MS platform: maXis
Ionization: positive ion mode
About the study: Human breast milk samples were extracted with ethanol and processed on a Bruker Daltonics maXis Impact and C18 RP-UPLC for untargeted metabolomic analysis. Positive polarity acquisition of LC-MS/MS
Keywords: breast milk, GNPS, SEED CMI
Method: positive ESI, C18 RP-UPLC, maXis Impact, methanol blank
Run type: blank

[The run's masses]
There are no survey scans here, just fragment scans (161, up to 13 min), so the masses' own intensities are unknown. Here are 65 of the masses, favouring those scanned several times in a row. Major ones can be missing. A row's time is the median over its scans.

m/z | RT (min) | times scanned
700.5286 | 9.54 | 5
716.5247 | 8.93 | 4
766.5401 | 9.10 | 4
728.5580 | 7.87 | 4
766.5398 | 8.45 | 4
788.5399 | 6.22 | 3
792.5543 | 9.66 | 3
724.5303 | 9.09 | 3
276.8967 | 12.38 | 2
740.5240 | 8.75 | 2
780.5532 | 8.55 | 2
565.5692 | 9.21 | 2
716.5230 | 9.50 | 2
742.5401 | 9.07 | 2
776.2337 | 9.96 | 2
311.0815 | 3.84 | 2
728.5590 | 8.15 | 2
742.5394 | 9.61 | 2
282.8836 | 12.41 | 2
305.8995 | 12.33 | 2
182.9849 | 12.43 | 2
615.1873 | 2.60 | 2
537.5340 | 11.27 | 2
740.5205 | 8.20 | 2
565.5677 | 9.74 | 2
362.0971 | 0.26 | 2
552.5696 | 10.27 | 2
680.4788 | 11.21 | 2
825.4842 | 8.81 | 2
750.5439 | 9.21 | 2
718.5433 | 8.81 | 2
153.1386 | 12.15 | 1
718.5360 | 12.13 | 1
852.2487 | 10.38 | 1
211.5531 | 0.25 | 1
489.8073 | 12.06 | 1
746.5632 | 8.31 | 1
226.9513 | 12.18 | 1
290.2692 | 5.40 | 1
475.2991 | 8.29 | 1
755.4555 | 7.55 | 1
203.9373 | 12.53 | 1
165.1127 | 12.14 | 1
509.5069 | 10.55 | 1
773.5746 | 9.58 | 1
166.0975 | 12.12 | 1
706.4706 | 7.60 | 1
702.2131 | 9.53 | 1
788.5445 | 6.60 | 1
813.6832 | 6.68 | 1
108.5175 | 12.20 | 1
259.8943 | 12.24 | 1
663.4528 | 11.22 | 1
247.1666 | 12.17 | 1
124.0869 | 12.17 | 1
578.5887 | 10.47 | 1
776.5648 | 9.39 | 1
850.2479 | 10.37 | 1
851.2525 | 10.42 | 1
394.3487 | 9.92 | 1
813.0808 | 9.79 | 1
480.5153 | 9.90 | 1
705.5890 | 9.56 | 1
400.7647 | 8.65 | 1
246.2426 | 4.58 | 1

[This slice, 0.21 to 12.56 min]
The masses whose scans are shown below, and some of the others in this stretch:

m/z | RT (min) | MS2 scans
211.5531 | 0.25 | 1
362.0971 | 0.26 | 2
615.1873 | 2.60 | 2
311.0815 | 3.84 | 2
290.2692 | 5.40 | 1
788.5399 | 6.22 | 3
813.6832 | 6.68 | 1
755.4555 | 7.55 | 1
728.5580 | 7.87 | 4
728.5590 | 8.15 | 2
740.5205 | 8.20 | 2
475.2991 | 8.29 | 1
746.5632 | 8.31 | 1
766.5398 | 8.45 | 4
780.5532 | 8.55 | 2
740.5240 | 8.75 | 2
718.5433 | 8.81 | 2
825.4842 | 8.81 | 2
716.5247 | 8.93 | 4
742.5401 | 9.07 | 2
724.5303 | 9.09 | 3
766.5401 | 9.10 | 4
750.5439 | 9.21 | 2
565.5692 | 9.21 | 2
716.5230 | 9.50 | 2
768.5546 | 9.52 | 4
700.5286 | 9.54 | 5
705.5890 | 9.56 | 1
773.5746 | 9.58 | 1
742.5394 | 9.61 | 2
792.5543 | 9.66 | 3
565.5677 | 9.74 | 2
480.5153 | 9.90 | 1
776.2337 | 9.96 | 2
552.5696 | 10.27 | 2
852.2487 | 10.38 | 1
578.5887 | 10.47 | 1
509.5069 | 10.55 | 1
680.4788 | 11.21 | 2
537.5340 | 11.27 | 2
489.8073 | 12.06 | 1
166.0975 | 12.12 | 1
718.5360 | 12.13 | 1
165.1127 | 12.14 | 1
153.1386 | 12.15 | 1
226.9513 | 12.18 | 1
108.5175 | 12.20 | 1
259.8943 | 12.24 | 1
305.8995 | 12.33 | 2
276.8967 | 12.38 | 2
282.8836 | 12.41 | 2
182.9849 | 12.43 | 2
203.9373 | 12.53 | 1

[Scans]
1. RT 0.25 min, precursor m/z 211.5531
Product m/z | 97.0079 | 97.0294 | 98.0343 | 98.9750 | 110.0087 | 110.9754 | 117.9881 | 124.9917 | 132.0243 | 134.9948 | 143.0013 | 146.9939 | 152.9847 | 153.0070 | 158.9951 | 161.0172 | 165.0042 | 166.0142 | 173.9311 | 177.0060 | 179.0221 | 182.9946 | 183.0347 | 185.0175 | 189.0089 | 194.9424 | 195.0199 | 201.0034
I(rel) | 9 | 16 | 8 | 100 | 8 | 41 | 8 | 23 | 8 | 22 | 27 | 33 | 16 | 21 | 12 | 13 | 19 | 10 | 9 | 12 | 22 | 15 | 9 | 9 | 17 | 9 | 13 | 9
Not annotated.

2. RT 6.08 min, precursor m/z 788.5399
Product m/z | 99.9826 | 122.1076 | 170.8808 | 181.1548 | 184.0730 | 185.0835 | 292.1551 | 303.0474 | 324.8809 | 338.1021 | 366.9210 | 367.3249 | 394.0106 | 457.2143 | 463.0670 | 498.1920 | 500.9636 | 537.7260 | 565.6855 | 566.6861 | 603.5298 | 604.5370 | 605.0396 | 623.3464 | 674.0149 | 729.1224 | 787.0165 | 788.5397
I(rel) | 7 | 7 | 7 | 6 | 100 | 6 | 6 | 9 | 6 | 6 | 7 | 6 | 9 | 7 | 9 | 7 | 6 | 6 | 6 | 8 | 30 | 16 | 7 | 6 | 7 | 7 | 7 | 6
C42H79NO10P+; most likely C42H78NO10P as [M+H]+. No structure assigned. This scan alone may not settle the call. Estimated probability 0.71.
Peak assignments:
  292.1551 C16H22NO4+
  303.0474 C8H16O10P+
  788.5397 C42H79NO10P+ precursor

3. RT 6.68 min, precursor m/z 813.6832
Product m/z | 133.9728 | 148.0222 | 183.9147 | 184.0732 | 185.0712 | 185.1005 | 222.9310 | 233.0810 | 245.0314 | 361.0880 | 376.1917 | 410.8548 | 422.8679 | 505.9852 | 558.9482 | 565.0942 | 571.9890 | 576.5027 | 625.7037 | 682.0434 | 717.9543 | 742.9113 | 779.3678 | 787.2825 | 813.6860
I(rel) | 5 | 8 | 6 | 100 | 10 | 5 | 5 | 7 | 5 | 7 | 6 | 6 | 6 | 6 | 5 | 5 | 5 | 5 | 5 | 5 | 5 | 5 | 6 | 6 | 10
Lipid: SM 42:2;O2 (C47H93N2O6P, [M+H]+).
Peak assignments:
  185.0712 C11H9N2O+
  813.6860 C47H94N2O6P+ precursor

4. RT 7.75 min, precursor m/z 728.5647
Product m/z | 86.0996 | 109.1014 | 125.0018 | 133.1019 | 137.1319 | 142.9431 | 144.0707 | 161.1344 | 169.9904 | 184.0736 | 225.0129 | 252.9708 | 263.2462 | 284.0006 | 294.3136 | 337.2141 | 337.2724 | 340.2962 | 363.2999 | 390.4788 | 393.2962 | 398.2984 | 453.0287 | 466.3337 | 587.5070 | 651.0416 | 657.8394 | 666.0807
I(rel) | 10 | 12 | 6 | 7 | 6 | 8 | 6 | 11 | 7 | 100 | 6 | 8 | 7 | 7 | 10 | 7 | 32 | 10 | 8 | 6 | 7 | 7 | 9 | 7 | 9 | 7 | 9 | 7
Low-mass fragments fit 137.1319 C10H17+, 133.1019 C10H13+, 109.1014 C8H13+.

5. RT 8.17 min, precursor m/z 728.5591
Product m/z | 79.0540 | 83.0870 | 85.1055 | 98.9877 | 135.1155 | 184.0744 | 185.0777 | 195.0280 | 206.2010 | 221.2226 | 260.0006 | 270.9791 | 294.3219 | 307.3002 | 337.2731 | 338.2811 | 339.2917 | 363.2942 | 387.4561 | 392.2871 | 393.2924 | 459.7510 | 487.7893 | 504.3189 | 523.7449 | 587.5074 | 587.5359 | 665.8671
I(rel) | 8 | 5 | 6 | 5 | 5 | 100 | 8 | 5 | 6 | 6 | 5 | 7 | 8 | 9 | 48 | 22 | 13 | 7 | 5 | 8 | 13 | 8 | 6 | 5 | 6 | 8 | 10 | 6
Tentative composition C41H79NO7P+.

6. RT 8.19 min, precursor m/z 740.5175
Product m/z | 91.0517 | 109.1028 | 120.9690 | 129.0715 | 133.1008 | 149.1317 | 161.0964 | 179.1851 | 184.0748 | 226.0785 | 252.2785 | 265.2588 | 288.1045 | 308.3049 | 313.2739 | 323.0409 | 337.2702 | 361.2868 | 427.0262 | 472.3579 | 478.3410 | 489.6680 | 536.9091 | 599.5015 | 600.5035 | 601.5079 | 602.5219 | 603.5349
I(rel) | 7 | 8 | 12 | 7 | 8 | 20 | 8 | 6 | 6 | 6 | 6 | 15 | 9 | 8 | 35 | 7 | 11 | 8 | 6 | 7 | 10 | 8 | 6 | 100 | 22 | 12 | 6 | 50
Composition C41H75NO8P+; not identified further. This scan alone may not settle the call. Estimated probability 0.97.
Peak assignments:
  120.9690 C2H2O4P+
  133.1008 C10H13+
  149.1317 C11H17+
  161.0964 C11H13O+
  313.2739 C19H37O3+
  361.2868 C20H42O3P+
  599.5015 C39H67O4+ loss of C2H8NO4P
  603.5349 C39H71O4+ loss of C2H4NO4P

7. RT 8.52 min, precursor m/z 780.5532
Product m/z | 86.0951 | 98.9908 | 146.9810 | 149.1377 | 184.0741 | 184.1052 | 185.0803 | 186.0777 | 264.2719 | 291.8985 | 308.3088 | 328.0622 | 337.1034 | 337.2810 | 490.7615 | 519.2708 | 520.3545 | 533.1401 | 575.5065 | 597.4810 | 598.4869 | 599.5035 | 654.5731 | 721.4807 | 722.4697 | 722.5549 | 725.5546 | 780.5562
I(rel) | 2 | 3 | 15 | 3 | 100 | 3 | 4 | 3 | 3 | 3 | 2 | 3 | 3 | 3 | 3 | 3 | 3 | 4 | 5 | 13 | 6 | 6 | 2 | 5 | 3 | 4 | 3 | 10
C44H79NO8P+; most likely C44H78NO8P as [M+H]+. No structure assigned. Estimated probability 0.98.
Peak assignments:
  599.5035 C39H67O4+ loss of C5H12NO4P
  721.4807 C41H70O8P+ loss of C3H9N
  780.5562 C44H79NO8P+ precursor

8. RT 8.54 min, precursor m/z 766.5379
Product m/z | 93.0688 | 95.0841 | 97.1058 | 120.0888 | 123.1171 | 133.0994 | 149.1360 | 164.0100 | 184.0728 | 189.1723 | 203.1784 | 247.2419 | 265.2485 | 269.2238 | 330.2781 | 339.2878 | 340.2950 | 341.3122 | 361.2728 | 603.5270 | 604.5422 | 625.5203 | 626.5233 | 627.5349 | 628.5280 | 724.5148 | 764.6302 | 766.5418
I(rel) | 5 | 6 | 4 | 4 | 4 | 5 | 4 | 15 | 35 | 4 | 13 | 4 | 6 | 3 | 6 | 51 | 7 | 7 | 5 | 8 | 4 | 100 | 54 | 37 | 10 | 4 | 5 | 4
Composition C43H77NO8P+; not identified further. Estimated probability 0.96.
Peak assignments:
  123.1171 C9H15+
  164.0100 C4H7NO4P+
  203.1784 C15H23+
  330.2781 C22H36NO+
  339.2878 C21H39O3+
  361.2728 C23H37O3+
  625.5203 C41H69O4+ loss of C2H8NO4P
  627.5349 C41H71O4+ loss of C2H6NO4P
  766.5418 C43H77NO8P+ precursor

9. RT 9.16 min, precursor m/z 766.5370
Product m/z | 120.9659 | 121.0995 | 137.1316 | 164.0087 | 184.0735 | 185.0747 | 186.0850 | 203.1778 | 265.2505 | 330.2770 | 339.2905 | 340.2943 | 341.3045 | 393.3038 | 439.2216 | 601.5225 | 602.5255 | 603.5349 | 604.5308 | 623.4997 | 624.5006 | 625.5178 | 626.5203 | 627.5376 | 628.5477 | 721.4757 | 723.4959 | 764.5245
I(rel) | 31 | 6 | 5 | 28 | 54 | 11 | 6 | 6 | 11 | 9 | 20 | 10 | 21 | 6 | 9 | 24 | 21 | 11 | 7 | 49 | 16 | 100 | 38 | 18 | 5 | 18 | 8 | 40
Composition C43H77NO8P+; not identified further. Estimated probability 0.95.
Peak assignments:
  137.1316 C10H17+
  339.2905 C21H39O3+
  341.3045 C21H41O3+
  602.5255 C35H73NO4P+ loss of C8H4O4
  603.5349 C39H71O4+ loss of C4H6NO4P
  623.4997 C34H72O7P+ loss of C9H5NO
  625.5178 C41H69O4+ loss of C2H8NO4P
  627.5376 C41H71O4+ loss of C2H6NO4P
  723.4959 C41H72O8P+ loss of C2H5N

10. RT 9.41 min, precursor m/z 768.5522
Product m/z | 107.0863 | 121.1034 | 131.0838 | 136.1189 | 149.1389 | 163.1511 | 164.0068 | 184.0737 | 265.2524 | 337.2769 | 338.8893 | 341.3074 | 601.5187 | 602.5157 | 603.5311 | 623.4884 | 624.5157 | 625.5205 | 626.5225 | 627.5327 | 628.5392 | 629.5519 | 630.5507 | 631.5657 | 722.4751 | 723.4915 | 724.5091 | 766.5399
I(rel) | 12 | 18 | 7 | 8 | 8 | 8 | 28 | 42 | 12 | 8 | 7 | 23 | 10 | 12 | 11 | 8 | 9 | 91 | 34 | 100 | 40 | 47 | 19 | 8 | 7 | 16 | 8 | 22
Composition C43H79NO8P+; not identified further. Estimated probability 0.92.
Peak assignments:
  107.0863 C8H11+
  265.2524 C18H33O+
  341.3074 C24H39N+•
  601.5187 C39H69O4+ loss of C4H10NO4P
  602.5157 C38H68NO4+ loss of C5H11O4P
  625.5205 C41H69O4+
  627.5327 C41H71O4+ loss of C2H8NO4P
  628.5392 C41H72O4+•
  629.5519 C41H73O4+ loss of C2H6NO4P
  631.5657 C41H75O4+ loss of C2H4NO4P

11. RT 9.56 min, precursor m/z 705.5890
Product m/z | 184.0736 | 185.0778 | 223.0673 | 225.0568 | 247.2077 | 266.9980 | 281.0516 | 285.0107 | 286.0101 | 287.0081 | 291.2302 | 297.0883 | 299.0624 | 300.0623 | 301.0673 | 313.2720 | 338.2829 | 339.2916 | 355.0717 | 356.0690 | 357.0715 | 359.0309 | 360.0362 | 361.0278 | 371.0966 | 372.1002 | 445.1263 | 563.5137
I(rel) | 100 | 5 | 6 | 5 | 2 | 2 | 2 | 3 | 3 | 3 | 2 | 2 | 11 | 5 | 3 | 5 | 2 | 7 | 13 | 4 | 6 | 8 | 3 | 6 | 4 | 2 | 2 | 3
Lipid: SM 34:0;O2 (C39H81N2O6P, [M+H]+). Sum composition; the individual chains are not resolved.
Peak assignments:
  313.2720 C19H37O3+

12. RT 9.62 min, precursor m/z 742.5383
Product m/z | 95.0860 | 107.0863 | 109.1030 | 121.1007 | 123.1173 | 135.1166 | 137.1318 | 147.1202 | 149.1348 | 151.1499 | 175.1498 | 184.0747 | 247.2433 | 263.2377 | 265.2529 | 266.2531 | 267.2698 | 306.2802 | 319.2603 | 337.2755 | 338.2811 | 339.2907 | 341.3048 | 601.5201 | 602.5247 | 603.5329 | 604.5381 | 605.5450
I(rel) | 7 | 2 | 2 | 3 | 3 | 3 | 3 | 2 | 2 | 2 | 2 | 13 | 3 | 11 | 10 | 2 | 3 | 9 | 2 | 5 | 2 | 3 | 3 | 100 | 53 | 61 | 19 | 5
Composition C41H77NO8P+; not identified further. Estimated probability 0.99. Class: Glycerophospholipids.
Peak assignments:
  95.0860 C7H11+
  263.2377 C18H31O+
  265.2529 C18H33O+
  306.2802 C20H36NO+
  601.5201 C39H69O4+ loss of C2H8NO4P
  602.5247 C35H73NO4P+ loss of C6H4O4
  603.5329 C39H71O4+ loss of C2H6NO4P

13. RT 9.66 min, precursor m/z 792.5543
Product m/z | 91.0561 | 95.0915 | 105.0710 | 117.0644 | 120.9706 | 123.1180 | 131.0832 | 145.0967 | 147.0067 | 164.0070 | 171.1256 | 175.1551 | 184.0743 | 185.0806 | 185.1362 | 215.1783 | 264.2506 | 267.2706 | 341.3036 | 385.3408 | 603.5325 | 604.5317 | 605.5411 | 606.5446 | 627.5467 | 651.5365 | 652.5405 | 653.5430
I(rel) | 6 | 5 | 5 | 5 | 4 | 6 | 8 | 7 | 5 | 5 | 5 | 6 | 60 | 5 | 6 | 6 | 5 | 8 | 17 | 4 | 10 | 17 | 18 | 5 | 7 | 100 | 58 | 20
Composition C45H79NO8P+; not identified further. Estimated probability 1.00. Class: Glycerophospholipids.
Peak assignments:
  215.1783 C16H23+
  341.3036 C21H41O3+
  603.5325 C39H71O4+ loss of C6H8NO4P
  604.5317 C38H70NO4+ loss of C7H9O4P
  651.5365 C43H71O4+ loss of C2H8NO4P

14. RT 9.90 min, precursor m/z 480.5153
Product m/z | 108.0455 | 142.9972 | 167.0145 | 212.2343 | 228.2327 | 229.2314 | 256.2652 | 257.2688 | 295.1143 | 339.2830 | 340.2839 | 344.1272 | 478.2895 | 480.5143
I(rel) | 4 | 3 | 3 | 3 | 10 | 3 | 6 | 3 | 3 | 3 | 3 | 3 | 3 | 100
Tentative composition C32H66NO+. This scan alone may not settle the call.

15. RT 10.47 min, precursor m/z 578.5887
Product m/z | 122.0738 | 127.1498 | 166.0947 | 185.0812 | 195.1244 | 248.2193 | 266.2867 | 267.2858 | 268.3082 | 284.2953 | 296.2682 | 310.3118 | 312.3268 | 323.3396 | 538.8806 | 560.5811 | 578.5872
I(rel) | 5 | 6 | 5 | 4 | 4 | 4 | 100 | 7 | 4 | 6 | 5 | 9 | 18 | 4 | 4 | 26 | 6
Composition C38H76NO2+; not identified further. This scan alone may not settle the call.

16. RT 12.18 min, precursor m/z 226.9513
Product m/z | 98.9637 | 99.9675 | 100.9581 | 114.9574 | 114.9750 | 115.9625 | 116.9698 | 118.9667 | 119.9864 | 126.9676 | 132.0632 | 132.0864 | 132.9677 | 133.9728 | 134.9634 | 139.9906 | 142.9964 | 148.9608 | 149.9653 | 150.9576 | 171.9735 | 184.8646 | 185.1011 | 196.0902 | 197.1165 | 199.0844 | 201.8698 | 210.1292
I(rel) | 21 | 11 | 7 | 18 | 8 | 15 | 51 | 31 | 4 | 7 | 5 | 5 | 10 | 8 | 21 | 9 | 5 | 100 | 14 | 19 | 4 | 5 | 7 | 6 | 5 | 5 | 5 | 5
Reads as salt cluster ion. Estimated probability 0.80.

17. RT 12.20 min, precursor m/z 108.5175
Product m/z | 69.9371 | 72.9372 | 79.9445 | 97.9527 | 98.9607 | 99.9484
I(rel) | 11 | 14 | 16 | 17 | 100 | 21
Reads as inorganic or metal-containing ion. Estimated probability 0.80.

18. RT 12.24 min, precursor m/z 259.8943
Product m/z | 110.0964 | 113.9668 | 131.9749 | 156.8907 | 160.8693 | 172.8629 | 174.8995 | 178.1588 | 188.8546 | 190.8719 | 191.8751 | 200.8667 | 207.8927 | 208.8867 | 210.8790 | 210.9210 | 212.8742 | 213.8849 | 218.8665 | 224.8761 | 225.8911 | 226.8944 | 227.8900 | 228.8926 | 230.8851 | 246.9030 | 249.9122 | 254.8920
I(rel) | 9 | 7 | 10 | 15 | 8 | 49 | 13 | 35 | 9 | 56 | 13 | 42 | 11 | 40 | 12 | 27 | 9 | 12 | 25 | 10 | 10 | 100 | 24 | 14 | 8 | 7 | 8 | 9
Reads as inorganic or metal-containing ion. Estimated probability 0.80.

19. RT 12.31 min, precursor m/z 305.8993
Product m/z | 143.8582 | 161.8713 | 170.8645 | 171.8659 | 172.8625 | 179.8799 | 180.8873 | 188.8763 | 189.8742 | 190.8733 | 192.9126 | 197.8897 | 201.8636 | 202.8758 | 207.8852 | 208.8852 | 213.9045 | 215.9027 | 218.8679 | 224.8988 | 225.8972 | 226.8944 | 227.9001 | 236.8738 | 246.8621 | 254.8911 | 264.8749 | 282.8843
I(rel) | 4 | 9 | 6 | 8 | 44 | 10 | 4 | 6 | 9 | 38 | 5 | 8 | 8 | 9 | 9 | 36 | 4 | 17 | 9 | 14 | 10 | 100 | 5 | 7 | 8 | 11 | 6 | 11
Reads as inorganic or metal-containing ion. Estimated probability 0.80.

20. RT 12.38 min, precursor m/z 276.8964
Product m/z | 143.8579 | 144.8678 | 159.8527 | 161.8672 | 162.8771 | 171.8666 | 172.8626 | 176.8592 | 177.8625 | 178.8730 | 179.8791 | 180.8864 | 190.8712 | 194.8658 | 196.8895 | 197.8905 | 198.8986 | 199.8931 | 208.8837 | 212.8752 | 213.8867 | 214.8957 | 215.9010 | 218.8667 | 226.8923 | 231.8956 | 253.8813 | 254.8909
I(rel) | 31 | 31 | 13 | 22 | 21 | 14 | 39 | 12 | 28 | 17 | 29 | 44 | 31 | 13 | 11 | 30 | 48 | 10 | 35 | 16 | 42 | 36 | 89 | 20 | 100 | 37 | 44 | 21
Reads as inorganic or metal-containing ion. Estimated probability 0.80.

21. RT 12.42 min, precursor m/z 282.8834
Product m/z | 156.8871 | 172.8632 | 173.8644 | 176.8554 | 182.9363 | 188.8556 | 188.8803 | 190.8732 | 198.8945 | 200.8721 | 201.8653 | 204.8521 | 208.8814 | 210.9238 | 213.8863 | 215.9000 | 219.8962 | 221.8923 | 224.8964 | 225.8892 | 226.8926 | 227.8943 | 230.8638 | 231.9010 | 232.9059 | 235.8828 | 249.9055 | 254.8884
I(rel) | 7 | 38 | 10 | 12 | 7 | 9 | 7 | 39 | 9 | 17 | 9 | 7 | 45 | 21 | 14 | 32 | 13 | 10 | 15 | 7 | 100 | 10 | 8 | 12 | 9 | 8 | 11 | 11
Reads as inorganic or metal-containing ion. Estimated probability 0.80.

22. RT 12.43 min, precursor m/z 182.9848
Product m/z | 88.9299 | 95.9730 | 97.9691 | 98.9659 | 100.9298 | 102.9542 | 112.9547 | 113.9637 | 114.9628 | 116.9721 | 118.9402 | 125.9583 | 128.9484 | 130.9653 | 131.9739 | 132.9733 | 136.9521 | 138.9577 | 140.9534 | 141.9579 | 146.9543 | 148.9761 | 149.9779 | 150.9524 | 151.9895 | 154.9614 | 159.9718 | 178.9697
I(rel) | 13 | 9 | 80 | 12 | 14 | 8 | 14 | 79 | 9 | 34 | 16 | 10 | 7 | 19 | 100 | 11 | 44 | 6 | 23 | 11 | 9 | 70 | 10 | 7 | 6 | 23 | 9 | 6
Reads as inorganic or metal-containing ion. Estimated probability 0.80.

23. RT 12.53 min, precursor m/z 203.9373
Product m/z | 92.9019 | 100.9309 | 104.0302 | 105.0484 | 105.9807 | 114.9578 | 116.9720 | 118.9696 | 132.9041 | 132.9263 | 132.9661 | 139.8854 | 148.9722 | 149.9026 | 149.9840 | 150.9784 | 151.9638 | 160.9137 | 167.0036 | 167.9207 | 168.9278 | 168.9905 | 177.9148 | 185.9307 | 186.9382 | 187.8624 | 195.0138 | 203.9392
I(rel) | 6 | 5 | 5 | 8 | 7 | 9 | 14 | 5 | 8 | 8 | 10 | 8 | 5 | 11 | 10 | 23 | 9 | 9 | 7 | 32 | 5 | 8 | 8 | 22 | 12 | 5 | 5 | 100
Reads as inorganic or metal-containing ion. Estimated probability 0.65.

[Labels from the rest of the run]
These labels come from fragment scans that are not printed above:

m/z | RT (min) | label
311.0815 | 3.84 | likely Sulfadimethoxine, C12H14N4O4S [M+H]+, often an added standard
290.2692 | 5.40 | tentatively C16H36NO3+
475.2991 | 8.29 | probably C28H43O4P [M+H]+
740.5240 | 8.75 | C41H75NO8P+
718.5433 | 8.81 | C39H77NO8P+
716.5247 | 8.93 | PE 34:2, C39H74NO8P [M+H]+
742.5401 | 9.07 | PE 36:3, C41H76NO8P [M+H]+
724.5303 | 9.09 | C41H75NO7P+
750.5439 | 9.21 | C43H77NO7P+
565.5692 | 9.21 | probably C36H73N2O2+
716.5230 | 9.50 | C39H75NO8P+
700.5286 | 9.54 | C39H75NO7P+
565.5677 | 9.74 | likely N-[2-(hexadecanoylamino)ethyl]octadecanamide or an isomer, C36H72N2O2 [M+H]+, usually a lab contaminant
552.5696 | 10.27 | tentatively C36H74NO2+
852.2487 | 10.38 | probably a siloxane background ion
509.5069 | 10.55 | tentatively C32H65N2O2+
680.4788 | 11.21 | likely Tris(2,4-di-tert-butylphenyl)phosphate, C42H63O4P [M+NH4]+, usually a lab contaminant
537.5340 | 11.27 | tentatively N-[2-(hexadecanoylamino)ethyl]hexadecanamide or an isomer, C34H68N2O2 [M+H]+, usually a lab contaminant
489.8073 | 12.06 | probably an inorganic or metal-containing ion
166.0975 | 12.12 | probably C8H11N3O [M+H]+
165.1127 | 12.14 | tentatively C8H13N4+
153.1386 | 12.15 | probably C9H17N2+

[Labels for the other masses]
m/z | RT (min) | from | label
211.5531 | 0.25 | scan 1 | unassigned
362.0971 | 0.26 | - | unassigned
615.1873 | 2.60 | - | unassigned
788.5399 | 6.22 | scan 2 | probably C42H78NO10P [M+H]+
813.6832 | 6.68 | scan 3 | SM 42:2;O2, C47H93N2O6P [M+H]+
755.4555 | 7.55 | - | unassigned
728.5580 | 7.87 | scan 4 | unassigned
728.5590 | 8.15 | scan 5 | tentatively C41H79NO7P+
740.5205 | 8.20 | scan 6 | probably C41H75NO8P+
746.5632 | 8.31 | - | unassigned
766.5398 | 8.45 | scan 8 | C43H77NO8P+
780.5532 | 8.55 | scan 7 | probably C44H78NO8P [M+H]+
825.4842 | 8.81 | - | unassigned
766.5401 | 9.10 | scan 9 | C43H77NO8P+
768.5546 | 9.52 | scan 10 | C43H79NO8P+
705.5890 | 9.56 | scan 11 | SM 34:0;O2, C39H81N2O6P [M+H]+
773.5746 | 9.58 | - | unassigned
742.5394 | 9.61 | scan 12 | C41H77NO8P+
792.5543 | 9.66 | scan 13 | C45H79NO8P+
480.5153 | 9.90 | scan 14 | tentatively C32H66NO+
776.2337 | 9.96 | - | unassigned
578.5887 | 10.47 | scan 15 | probably C38H76NO2+
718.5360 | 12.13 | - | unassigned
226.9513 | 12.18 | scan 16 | probably a salt cluster ion
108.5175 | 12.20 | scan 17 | probably an inorganic or metal-containing ion
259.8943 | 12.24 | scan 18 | probably an inorganic or metal-containing ion
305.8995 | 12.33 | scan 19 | probably an inorganic or metal-containing ion
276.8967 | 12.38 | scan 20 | probably an inorganic or metal-containing ion
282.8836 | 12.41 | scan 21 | probably an inorganic or metal-containing ion
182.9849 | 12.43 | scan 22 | probably an inorganic or metal-containing ion
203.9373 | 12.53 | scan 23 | probably an inorganic or metal-containing ion